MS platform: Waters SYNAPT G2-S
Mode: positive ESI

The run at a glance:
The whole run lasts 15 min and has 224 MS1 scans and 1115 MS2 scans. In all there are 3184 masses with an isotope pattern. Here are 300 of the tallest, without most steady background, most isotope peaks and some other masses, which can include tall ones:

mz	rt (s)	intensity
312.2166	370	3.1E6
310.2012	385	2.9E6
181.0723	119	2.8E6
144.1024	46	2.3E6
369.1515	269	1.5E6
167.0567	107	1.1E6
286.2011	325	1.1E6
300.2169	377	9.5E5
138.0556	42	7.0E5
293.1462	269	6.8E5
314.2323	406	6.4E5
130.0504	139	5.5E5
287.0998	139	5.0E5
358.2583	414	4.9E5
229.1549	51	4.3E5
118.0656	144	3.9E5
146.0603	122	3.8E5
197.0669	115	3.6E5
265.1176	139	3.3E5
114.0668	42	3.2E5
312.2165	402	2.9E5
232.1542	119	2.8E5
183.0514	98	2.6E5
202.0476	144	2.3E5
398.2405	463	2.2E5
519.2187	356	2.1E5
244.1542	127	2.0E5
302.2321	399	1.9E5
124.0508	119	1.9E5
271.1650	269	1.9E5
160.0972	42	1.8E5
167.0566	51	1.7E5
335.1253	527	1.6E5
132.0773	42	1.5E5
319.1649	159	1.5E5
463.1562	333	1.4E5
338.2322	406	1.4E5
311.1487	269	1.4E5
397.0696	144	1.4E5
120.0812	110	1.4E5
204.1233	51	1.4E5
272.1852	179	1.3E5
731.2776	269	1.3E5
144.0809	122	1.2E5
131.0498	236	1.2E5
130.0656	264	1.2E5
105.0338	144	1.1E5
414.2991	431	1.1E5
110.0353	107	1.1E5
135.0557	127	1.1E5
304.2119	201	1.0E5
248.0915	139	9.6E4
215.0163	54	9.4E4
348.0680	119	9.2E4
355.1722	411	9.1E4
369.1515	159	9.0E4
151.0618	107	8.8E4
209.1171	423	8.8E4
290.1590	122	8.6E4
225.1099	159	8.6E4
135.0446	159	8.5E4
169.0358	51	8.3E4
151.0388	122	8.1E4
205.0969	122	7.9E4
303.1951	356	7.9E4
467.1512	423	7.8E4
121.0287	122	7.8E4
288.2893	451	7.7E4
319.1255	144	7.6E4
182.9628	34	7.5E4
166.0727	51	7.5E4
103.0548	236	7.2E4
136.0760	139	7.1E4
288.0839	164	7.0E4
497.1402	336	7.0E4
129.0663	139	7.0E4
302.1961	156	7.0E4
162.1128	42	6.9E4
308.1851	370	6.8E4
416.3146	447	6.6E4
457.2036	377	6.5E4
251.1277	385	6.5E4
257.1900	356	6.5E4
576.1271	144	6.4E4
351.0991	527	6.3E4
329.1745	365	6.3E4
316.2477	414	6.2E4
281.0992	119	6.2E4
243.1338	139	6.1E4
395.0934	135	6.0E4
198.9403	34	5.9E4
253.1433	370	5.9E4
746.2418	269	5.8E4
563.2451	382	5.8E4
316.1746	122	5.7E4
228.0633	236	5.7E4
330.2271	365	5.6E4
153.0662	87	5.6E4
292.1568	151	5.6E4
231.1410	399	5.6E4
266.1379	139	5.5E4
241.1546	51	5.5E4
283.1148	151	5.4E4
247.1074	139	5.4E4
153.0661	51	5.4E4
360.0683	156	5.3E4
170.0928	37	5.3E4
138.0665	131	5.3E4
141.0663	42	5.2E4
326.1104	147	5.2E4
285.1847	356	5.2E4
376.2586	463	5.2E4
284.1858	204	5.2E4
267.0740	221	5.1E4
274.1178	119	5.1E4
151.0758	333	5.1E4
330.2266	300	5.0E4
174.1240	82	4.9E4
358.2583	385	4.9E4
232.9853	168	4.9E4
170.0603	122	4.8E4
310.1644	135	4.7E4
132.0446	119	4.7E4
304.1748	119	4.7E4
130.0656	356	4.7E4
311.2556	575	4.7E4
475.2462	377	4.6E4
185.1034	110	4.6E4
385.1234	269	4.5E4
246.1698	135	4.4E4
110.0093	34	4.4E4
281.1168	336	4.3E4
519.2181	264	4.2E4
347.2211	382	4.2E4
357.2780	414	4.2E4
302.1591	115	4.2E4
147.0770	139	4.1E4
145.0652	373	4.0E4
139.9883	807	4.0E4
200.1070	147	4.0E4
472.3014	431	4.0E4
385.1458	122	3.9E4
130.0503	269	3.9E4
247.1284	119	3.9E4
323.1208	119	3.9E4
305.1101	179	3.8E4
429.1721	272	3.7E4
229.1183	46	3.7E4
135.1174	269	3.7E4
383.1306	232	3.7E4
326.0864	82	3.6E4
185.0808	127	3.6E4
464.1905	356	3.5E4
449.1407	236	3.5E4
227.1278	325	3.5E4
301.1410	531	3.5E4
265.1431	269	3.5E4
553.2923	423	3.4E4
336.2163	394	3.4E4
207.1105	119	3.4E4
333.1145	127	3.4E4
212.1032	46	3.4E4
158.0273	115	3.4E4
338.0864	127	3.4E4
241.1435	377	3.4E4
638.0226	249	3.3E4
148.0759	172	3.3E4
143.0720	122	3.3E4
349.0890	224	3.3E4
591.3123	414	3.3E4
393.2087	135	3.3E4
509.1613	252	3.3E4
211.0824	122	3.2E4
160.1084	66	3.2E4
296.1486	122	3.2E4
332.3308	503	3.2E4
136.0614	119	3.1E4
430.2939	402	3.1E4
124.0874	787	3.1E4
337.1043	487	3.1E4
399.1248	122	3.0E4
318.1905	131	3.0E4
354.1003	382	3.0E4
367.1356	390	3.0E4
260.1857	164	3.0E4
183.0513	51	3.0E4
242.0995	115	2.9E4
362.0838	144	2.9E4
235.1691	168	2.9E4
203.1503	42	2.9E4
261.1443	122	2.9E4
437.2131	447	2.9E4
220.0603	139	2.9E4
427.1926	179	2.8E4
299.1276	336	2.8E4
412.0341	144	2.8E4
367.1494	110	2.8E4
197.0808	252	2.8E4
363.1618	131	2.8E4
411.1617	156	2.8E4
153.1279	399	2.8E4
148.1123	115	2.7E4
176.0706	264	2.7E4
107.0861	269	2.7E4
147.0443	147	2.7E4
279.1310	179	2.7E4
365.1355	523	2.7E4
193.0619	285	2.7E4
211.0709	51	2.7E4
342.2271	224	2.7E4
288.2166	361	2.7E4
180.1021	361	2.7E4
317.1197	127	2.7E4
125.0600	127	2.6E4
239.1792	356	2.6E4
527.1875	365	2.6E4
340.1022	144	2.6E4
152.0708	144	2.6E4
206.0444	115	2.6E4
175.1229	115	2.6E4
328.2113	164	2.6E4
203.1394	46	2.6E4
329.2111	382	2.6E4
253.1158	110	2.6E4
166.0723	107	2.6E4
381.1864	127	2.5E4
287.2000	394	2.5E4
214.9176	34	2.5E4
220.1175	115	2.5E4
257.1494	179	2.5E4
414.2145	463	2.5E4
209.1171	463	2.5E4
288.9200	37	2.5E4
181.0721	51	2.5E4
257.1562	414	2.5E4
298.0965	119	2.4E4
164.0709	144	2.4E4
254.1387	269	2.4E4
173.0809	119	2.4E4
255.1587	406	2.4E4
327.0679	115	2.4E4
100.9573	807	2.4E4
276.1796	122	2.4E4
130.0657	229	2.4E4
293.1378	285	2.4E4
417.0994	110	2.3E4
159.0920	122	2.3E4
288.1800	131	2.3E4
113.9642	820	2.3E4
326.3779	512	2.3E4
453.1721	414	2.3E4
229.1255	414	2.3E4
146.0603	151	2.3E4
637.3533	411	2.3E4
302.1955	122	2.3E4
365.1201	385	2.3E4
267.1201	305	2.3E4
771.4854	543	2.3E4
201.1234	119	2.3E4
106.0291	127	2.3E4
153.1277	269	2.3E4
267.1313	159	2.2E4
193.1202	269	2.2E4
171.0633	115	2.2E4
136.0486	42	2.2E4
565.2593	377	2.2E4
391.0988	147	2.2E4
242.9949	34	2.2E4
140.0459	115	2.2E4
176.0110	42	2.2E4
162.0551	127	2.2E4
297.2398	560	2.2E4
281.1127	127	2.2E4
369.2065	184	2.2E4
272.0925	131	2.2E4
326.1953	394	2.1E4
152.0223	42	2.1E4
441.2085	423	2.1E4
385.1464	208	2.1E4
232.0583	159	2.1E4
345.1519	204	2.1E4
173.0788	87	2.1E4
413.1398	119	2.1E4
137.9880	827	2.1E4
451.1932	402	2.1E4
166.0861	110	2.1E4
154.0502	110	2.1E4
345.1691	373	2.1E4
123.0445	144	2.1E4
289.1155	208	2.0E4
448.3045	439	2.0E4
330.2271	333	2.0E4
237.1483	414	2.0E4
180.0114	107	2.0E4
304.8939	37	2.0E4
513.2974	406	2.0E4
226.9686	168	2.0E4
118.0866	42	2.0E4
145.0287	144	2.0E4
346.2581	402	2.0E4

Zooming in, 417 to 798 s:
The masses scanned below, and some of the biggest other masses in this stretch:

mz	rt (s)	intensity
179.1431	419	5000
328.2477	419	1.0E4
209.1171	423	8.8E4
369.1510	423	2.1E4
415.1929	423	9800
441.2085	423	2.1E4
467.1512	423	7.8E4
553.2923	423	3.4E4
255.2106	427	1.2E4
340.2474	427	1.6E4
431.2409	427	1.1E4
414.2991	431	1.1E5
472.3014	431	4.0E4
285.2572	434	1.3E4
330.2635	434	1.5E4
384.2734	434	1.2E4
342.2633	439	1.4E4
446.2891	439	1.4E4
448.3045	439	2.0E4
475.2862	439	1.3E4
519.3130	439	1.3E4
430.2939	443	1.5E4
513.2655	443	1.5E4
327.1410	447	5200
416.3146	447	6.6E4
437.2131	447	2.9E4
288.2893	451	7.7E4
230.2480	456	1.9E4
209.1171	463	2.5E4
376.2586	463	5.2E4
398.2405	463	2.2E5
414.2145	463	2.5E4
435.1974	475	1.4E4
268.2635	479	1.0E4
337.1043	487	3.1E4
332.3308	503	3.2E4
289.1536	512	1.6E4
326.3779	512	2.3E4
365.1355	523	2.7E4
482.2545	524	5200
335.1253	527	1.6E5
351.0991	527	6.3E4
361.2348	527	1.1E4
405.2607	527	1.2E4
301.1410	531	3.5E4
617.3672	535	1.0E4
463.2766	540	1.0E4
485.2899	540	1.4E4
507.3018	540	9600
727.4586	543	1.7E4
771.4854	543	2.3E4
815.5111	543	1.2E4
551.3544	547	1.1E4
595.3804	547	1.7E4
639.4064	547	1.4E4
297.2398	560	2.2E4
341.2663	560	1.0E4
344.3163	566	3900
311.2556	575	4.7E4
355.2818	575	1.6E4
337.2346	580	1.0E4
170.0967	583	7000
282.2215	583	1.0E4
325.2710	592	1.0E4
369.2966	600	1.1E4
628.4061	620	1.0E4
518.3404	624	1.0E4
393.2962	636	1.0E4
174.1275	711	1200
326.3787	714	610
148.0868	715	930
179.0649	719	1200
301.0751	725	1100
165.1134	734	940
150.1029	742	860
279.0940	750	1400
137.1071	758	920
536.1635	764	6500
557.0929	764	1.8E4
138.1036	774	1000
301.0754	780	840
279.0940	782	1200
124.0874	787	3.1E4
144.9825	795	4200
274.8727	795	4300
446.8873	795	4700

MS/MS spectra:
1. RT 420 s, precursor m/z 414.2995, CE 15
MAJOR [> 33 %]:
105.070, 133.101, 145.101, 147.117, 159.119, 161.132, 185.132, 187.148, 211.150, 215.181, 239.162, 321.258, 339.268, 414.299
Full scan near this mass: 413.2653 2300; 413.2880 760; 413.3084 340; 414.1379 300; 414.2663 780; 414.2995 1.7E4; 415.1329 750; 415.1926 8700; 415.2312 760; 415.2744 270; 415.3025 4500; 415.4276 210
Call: Composition C26H40NO3+; not identified further. This scan alone may not settle the call.
Fragment ions:
414.299 = C26H40NO3+ precursor
339.268 = C24H35O+ (C2H5NO2 lost)
321.258 = C24H33+ (C2H7NO3 lost)
215.181 = C16H23+
211.150 = C16H19+
187.148 = C14H19+
185.132 = C14H17+
161.132 = C12H17+
147.117 = C11H15+
145.101 = C11H13+
133.101 = C10H13+
105.070 = C8H9+

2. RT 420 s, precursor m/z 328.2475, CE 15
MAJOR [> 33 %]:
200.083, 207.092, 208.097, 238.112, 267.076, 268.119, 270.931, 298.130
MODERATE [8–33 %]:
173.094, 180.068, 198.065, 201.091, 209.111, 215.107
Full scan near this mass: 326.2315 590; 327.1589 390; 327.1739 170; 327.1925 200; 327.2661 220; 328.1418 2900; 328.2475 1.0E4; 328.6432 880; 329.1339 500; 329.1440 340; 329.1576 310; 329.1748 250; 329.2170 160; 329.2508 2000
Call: Best ion formula, uncertain: C18H34NO4+. This scan alone may not settle the call. Some main peaks are unassigned, so the spectrum may be mixed.

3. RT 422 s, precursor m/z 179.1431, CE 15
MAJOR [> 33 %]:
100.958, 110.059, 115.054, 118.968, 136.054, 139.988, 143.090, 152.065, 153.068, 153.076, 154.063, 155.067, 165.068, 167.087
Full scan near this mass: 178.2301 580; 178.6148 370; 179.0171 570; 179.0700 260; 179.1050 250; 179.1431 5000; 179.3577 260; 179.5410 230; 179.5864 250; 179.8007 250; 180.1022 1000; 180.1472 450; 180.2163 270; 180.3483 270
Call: Best ion formula, uncertain: C12H19O+. Another ion of the same compound would help confirm this. Some main peaks are unassigned, so the spectrum may be mixed. The spectrum may be mixed.

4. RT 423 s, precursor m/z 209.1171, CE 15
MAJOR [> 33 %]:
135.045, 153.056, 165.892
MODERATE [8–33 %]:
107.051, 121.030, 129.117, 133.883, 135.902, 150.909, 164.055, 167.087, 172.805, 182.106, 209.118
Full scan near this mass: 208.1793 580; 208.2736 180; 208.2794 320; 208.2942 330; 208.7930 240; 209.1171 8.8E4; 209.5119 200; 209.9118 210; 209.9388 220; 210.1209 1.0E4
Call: Best ion formula, uncertain: C12H17O3+. Some main peaks are unassigned, so the spectrum may be mixed.

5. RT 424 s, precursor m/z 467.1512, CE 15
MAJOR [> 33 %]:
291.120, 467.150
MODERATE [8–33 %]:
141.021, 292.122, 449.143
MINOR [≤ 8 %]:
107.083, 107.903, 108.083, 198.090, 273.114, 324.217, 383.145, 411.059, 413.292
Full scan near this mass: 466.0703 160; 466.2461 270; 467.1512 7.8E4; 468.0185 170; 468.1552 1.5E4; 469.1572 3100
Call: Best ion formula, uncertain: C20H28NaO11+. This scan alone may not settle the call.
Fragment ions:
467.150 = C20H28NaO11+ precursor
449.143 = C20H26NaO10+ (H2O lost)
291.120 = C14H20NaO5+
273.114 = C16H17O4+

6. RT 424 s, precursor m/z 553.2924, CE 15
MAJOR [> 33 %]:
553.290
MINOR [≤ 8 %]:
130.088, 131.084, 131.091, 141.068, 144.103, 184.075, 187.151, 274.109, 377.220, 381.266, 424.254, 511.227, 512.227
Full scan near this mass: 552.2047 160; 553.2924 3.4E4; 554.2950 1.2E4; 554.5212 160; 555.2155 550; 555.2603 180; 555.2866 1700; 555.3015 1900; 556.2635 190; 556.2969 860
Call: Small ions: 130.088 C6H12NO2+. No formula scored well. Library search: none.

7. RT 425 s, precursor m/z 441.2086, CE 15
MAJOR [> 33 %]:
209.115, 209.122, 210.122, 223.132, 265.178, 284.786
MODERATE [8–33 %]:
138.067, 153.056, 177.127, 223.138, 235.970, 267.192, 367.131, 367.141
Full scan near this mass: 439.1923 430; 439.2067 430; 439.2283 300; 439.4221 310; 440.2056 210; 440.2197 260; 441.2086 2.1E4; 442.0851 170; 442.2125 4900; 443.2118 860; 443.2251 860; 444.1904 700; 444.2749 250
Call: Mass differences fit C6H8O6 to 265.178. No formula scored well. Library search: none.

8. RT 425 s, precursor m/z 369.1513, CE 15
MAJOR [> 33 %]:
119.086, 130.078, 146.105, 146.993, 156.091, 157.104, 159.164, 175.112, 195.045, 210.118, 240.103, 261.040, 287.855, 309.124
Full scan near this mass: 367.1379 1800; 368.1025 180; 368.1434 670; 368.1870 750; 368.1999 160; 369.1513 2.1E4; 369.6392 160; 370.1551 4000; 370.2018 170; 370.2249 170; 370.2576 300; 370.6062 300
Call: Small ions: 119.086 C9H11+. No formula scored well. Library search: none.

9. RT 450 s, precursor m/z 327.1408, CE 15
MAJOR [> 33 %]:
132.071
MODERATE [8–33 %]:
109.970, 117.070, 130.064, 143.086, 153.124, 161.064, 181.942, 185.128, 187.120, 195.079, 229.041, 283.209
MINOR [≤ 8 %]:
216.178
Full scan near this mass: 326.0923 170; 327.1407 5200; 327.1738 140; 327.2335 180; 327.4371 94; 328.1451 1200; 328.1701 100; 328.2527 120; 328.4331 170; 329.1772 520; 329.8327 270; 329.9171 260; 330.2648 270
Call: Small ions: 143.086 C11H11+, 117.070 C9H9+. No formula scored well. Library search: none.

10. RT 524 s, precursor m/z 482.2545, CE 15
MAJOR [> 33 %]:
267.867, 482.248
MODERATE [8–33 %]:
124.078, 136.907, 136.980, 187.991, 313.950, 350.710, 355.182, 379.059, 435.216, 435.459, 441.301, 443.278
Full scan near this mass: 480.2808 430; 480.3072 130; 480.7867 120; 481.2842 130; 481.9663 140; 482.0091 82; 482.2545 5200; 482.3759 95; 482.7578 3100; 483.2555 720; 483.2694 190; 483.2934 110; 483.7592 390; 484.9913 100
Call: No formula scored well. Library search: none.

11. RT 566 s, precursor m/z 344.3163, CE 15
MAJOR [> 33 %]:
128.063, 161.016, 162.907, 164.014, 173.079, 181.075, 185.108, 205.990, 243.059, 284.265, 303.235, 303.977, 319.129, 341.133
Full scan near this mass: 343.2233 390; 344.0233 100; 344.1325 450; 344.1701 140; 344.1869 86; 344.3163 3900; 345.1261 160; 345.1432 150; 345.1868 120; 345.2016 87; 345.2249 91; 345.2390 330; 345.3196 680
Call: Best ion formula, uncertain: C20H42NO3+. Some main peaks are unassigned, so the spectrum may be mixed.

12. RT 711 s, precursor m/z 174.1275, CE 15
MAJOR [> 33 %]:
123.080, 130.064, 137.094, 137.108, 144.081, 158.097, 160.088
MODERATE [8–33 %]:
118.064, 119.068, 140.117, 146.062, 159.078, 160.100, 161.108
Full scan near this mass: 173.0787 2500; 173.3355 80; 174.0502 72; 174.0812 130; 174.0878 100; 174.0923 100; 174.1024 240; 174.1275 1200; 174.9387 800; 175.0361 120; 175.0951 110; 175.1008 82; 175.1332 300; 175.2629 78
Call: Ion C12H16N+, likely [M+H]+ of C12H15N; structure open. Some main peaks are unassigned, so the spectrum may be mixed. The spectrum may be mixed.

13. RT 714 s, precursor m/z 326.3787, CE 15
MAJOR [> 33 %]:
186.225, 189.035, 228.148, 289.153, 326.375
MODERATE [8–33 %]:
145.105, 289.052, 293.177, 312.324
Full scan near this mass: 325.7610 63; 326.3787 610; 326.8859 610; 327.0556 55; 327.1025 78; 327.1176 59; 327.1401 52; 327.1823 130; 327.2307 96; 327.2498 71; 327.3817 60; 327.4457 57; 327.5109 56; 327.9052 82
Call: Best ion formula, uncertain: C22H48N+. This scan alone may not settle the call. Some main peaks are unassigned, so the spectrum may be mixed. The spectrum may be mixed.

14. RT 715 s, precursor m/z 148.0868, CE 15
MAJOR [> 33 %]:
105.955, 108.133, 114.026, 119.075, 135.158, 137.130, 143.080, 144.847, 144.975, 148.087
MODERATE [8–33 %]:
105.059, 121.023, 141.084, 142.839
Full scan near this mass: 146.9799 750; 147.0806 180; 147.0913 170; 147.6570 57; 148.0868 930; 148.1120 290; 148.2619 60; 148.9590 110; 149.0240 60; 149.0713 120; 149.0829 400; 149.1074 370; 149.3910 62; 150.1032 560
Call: Best ion formula, uncertain: C8H10N3+. This scan alone may not settle the call. Some main peaks are unassigned, so the spectrum may be mixed. The spectrum may be mixed.

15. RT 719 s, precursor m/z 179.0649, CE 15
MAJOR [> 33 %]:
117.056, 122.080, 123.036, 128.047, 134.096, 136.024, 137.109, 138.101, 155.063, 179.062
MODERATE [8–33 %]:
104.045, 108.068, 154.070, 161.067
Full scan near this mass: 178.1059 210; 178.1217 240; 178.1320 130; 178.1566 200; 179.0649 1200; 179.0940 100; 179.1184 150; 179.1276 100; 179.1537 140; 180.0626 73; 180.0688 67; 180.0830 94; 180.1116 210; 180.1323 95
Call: Composition C9H11N2S+; not identified further. This scan alone may not settle the call. Some main peaks are unassigned, so the spectrum may be mixed. The spectrum may be mixed.

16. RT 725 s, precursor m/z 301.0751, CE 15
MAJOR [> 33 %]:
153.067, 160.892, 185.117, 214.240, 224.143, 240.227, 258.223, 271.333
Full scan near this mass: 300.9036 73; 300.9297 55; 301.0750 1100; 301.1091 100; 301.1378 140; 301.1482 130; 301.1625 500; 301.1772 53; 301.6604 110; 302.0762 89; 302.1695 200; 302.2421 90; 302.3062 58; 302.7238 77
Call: Composition C18H15NaOP+; not identified further. Another ion of the same compound would help confirm this. Some main peaks are unassigned, so the spectrum may be mixed. The spectrum may be mixed.

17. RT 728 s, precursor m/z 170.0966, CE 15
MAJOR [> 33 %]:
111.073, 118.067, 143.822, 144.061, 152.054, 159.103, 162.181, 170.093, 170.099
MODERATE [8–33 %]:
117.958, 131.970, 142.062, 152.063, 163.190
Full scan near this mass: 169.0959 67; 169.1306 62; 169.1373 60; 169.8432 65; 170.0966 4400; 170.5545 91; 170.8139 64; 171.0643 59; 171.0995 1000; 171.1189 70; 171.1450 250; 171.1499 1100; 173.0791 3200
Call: Best ion formula, uncertain: C12H12N+. This scan alone may not settle the call. Some main peaks are unassigned, so the spectrum may be mixed.

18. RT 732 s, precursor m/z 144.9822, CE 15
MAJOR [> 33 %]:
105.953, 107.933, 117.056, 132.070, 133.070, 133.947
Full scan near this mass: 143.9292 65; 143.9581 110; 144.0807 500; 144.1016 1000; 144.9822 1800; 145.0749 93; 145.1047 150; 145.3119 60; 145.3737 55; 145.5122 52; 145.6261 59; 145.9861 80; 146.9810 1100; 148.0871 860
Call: Best ion formula, uncertain: C5H2N2NaS+. This scan alone may not settle the call. Some main peaks are unassigned, so the spectrum may be mixed.

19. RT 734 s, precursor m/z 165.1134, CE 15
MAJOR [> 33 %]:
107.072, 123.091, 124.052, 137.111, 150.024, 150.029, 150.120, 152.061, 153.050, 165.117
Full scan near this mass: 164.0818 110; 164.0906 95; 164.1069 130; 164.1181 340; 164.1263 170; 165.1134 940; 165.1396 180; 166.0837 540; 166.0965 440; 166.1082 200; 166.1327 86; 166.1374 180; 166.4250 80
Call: Best ion formula, uncertain: C8H13N4+. This scan alone may not settle the call. Some main peaks are unassigned, so the spectrum may be mixed. The spectrum may be mixed.

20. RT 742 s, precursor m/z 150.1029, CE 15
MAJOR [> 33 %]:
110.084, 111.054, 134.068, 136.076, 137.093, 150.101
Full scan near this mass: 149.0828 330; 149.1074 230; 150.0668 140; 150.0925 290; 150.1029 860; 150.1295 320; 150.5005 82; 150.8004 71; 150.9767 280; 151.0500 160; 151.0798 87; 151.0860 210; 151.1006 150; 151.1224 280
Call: Best ion formula, uncertain: C8H12N3+. This scan alone may not settle the call. The spectrum may be mixed.

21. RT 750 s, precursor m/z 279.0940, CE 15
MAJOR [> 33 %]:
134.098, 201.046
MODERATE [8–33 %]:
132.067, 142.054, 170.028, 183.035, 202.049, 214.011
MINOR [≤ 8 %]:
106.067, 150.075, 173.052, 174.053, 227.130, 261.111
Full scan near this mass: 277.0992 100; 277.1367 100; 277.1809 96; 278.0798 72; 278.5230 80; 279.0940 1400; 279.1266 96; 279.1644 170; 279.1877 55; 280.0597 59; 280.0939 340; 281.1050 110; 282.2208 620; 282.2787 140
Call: [M+H]+ of C18H15OP, probably Triphenylphosphine oxide, O=P(c1ccccc1)(c1ccccc1)c1ccccc1. Class: Benzene and substituted derivatives.
Fragment ions:
201.046 = C12H10OP+ from *P(=O)(c1ccccc1)c1ccccc1
Candidates for C18H15OP [M+H]+, with the chance of each:
Triphenylphosphine oxide, O=P(c1ccccc1)(c1ccccc1)c1ccccc1 (0.84)
other (0.16)

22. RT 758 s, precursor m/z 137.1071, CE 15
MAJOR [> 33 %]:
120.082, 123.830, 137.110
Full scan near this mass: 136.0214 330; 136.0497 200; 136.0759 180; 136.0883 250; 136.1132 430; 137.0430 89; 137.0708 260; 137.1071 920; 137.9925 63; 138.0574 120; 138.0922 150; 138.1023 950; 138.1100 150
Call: Ion C8H13N2+, likely [M+H]+ of C8H12N2; structure open. This scan alone may not settle the call. The spectrum may be mixed.
Fragment ions:
120.082 = C8H10N+ (NH3 lost)
Candidates for C8H12N2 [M+H]+, with the chance of each:
3-methyl-2,3,5,6-tetrahydro-1H-indazole, CC1NNC2=CCCC=C21 (0.20)
NCc1cccc(CN)c1 (0.04)
Cc1cc(N)c(N)cc1C (0.04)
other (0.72)

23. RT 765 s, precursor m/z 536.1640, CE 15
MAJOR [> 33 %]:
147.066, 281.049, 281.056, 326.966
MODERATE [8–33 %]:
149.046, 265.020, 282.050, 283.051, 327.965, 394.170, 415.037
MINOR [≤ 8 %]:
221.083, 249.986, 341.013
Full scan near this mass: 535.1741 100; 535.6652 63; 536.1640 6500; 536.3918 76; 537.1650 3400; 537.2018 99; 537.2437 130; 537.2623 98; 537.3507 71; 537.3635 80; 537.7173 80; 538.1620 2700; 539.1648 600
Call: Likely siloxane background ion. This scan alone may not settle the call.

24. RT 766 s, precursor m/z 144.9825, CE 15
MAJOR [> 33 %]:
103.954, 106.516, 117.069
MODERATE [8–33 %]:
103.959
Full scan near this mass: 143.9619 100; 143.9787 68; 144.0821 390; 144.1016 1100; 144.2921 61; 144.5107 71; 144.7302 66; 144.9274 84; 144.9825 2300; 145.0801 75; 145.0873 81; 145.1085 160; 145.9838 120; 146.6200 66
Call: Best ion formula, uncertain: C5H2N2NaS+. This scan alone may not settle the call. Some main peaks are unassigned, so the spectrum may be mixed.

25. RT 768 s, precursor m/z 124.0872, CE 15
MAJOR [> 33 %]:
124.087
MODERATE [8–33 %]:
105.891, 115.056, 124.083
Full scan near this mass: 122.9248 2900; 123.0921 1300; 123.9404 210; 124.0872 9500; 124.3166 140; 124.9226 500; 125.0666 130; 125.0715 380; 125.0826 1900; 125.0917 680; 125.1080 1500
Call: Composition C6H10N3+; not identified further. This scan alone may not settle the call.

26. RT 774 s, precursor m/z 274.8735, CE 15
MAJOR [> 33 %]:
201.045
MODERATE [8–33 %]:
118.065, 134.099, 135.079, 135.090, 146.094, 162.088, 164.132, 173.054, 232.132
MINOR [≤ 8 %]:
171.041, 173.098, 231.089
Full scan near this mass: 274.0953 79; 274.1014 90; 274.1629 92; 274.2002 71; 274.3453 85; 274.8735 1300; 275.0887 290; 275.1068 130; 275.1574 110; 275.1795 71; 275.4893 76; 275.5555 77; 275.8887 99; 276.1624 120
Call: No formula scored well. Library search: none. The spectrum may be mixed.

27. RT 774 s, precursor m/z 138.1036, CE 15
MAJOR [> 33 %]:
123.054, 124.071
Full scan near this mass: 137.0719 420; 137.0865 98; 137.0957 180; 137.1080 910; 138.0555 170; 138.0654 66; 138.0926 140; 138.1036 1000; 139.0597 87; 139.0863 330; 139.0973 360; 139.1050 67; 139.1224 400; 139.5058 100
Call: Best ion formula, uncertain: C7H12N3+. This scan alone may not settle the call. Some main peaks are unassigned, so the spectrum may be mixed. The spectrum may be mixed.

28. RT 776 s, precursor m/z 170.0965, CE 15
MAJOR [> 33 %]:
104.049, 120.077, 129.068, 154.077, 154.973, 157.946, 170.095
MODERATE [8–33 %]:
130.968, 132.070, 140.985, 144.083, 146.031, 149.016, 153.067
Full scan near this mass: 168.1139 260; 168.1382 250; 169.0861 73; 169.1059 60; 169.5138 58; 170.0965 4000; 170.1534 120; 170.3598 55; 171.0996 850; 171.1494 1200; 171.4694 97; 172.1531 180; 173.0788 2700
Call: Composition C12H12N+; not identified further. This scan alone may not settle the call. Some main peaks are unassigned, so the spectrum may be mixed.

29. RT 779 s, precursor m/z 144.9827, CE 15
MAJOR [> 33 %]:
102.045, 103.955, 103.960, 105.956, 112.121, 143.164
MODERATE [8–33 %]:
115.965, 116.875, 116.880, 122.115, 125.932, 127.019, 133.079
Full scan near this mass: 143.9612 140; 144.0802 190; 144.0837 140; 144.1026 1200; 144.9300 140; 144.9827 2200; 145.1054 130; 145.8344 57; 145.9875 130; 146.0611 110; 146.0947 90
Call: Best ion formula, uncertain: C5H2N2NaS+. This scan alone may not settle the call. Some main peaks are unassigned, so the spectrum may be mixed.

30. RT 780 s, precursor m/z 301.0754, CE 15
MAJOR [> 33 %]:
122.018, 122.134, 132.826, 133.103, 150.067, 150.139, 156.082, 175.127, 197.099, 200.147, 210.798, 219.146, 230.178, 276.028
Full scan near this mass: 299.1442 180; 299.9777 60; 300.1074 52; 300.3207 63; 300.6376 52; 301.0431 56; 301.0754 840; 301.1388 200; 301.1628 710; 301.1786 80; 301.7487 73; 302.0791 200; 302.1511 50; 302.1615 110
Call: Composition C18H15NaOP+; not identified further. Another ion of the same compound would help confirm this. Some main peaks are unassigned, so the spectrum may be mixed. The spectrum may be mixed.

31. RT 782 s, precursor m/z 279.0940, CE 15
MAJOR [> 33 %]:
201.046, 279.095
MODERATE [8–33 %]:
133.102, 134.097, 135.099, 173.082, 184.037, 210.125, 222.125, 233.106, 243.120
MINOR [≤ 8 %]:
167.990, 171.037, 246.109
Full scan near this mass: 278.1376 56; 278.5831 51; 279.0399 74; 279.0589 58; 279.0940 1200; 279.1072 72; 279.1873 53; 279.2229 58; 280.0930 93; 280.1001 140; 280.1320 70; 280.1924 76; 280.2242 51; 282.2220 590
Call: [M+H]+ of C18H15OP, probably Triphenylphosphine oxide, O=P(c1ccccc1)(c1ccccc1)c1ccccc1.

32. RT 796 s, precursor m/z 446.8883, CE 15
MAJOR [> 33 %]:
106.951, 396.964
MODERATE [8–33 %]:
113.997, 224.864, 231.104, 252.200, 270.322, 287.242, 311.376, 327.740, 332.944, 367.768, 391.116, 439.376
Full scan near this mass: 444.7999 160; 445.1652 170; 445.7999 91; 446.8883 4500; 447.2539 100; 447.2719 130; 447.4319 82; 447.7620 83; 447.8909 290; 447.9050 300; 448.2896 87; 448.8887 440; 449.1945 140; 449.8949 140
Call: Likely inorganic or metal-containing ion. This scan alone may not settle the call.

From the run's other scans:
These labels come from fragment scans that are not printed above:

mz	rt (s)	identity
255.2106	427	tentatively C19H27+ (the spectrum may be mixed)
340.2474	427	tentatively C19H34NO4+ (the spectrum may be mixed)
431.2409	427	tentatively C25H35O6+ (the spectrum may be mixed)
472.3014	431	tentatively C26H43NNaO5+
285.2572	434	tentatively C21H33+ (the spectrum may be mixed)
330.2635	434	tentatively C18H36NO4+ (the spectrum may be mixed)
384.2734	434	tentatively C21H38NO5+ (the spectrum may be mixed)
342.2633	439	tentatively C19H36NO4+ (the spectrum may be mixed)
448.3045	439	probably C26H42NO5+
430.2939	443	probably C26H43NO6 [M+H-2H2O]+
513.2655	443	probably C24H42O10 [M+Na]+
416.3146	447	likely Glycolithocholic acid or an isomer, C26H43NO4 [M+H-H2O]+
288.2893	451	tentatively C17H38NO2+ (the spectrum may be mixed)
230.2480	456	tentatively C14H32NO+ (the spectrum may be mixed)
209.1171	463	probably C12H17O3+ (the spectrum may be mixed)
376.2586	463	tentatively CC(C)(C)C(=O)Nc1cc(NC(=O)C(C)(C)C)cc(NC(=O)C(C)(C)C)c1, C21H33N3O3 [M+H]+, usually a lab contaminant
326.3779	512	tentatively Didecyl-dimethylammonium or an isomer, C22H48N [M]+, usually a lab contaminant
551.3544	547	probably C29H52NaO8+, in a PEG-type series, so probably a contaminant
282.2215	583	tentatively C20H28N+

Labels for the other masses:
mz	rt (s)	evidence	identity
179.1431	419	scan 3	tentatively C12H19O+ (the spectrum may be mixed)
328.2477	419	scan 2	tentatively C18H34NO4+ (the spectrum may be mixed)
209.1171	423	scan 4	tentatively C12H17O3+ (the spectrum may be mixed)
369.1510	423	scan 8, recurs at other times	unknown (perhaps background, or a peak's tail)
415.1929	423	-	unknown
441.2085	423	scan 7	unknown
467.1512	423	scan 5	tentatively C20H28NaO11+
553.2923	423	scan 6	unknown
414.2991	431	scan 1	probably C26H40NO3+
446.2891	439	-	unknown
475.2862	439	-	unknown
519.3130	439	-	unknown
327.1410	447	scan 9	unknown
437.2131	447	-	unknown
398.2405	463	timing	probably [M+Na]+ of the molecule that gives 376.2586 (C21H33N3O3), usually a lab contaminant
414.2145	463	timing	probably [M+K]+ of the molecule that gives 376.2586 (C21H33N3O3), usually a lab contaminant
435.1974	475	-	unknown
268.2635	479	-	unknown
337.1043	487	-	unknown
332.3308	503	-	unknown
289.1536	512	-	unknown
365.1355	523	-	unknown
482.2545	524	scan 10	unknown
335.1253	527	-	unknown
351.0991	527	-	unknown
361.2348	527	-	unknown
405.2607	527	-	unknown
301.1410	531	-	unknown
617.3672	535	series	likely a PEG-type polymer or detergent, one of a series with steps of C2H4O
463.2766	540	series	likely a PEG-type polymer or detergent, one of a series with steps of C2H4O
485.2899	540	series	likely a PEG-type polymer or detergent, one of a series with steps of C2H4O
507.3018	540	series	likely a PEG-type polymer or detergent, one of a series with steps of C2H4O
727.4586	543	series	likely a PEG-type polymer or detergent, one of a series with steps of C2H4O
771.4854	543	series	likely a PEG-type polymer or detergent, one of a series with steps of C2H4O
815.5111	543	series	likely a PEG-type polymer or detergent, one of a series with steps of C2H4O
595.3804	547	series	likely a PEG-type polymer or detergent, one of a series with steps of C2H4O
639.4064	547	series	likely a PEG-type polymer or detergent, one of a series with steps of C2H4O
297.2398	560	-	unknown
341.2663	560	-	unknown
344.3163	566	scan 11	tentatively C20H42NO3+ (the spectrum may be mixed)
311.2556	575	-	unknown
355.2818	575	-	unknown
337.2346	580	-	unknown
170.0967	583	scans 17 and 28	tentatively C12H12N+ (the spectrum may be mixed)
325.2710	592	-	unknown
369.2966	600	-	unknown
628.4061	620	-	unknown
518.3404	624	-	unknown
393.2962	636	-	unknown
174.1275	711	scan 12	probably C12H15N [M+H]+ (the spectrum may be mixed)
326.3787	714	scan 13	tentatively C22H48N+ (the spectrum may be mixed)
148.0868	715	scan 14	tentatively C8H10N3+ (the spectrum may be mixed)
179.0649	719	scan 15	probably C9H11N2S+ (the spectrum may be mixed)
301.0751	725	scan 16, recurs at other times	probably C18H15NaOP+ (the spectrum may be mixed) (perhaps background, or a peak's tail)
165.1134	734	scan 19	tentatively C8H13N4+ (the spectrum may be mixed)
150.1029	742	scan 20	tentatively C8H12N3+ (the spectrum may be mixed)
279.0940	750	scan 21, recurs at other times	likely Triphenylphosphine oxide, C18H15OP [M+H]+, usually a lab contaminant (perhaps background, or a peak's tail)
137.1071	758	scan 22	probably C8H12N2 [M+H]+ (the spectrum may be mixed)
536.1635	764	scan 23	probably a siloxane background ion
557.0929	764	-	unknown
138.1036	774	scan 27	tentatively C7H12N3+ (the spectrum may be mixed)
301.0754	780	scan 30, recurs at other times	probably C18H15NaOP+ (the spectrum may be mixed) (perhaps background, or a peak's tail)
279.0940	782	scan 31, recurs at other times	likely Triphenylphosphine oxide, C18H15OP [M+H]+, usually a lab contaminant (perhaps background, or a peak's tail)
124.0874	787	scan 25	probably C6H10N3+
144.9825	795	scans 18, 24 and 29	tentatively C5H2N2NaS+ (the spectrum may be mixed)
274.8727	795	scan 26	unknown
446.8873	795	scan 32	probably an inorganic or metal-containing ion

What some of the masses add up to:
- At 463 s, 3 masses probably come from one molecule, tentatively CC(C)(C)C(=O)Nc1cc(NC(=O)C(C)(C)C)cc(NC(=O)C(C)(C)C)c1 (C21H33N3O3), usually a lab contaminant: 376.2586 [M+H]+, 398.2405 [M+Na]+ and 414.2145 [M+K]+.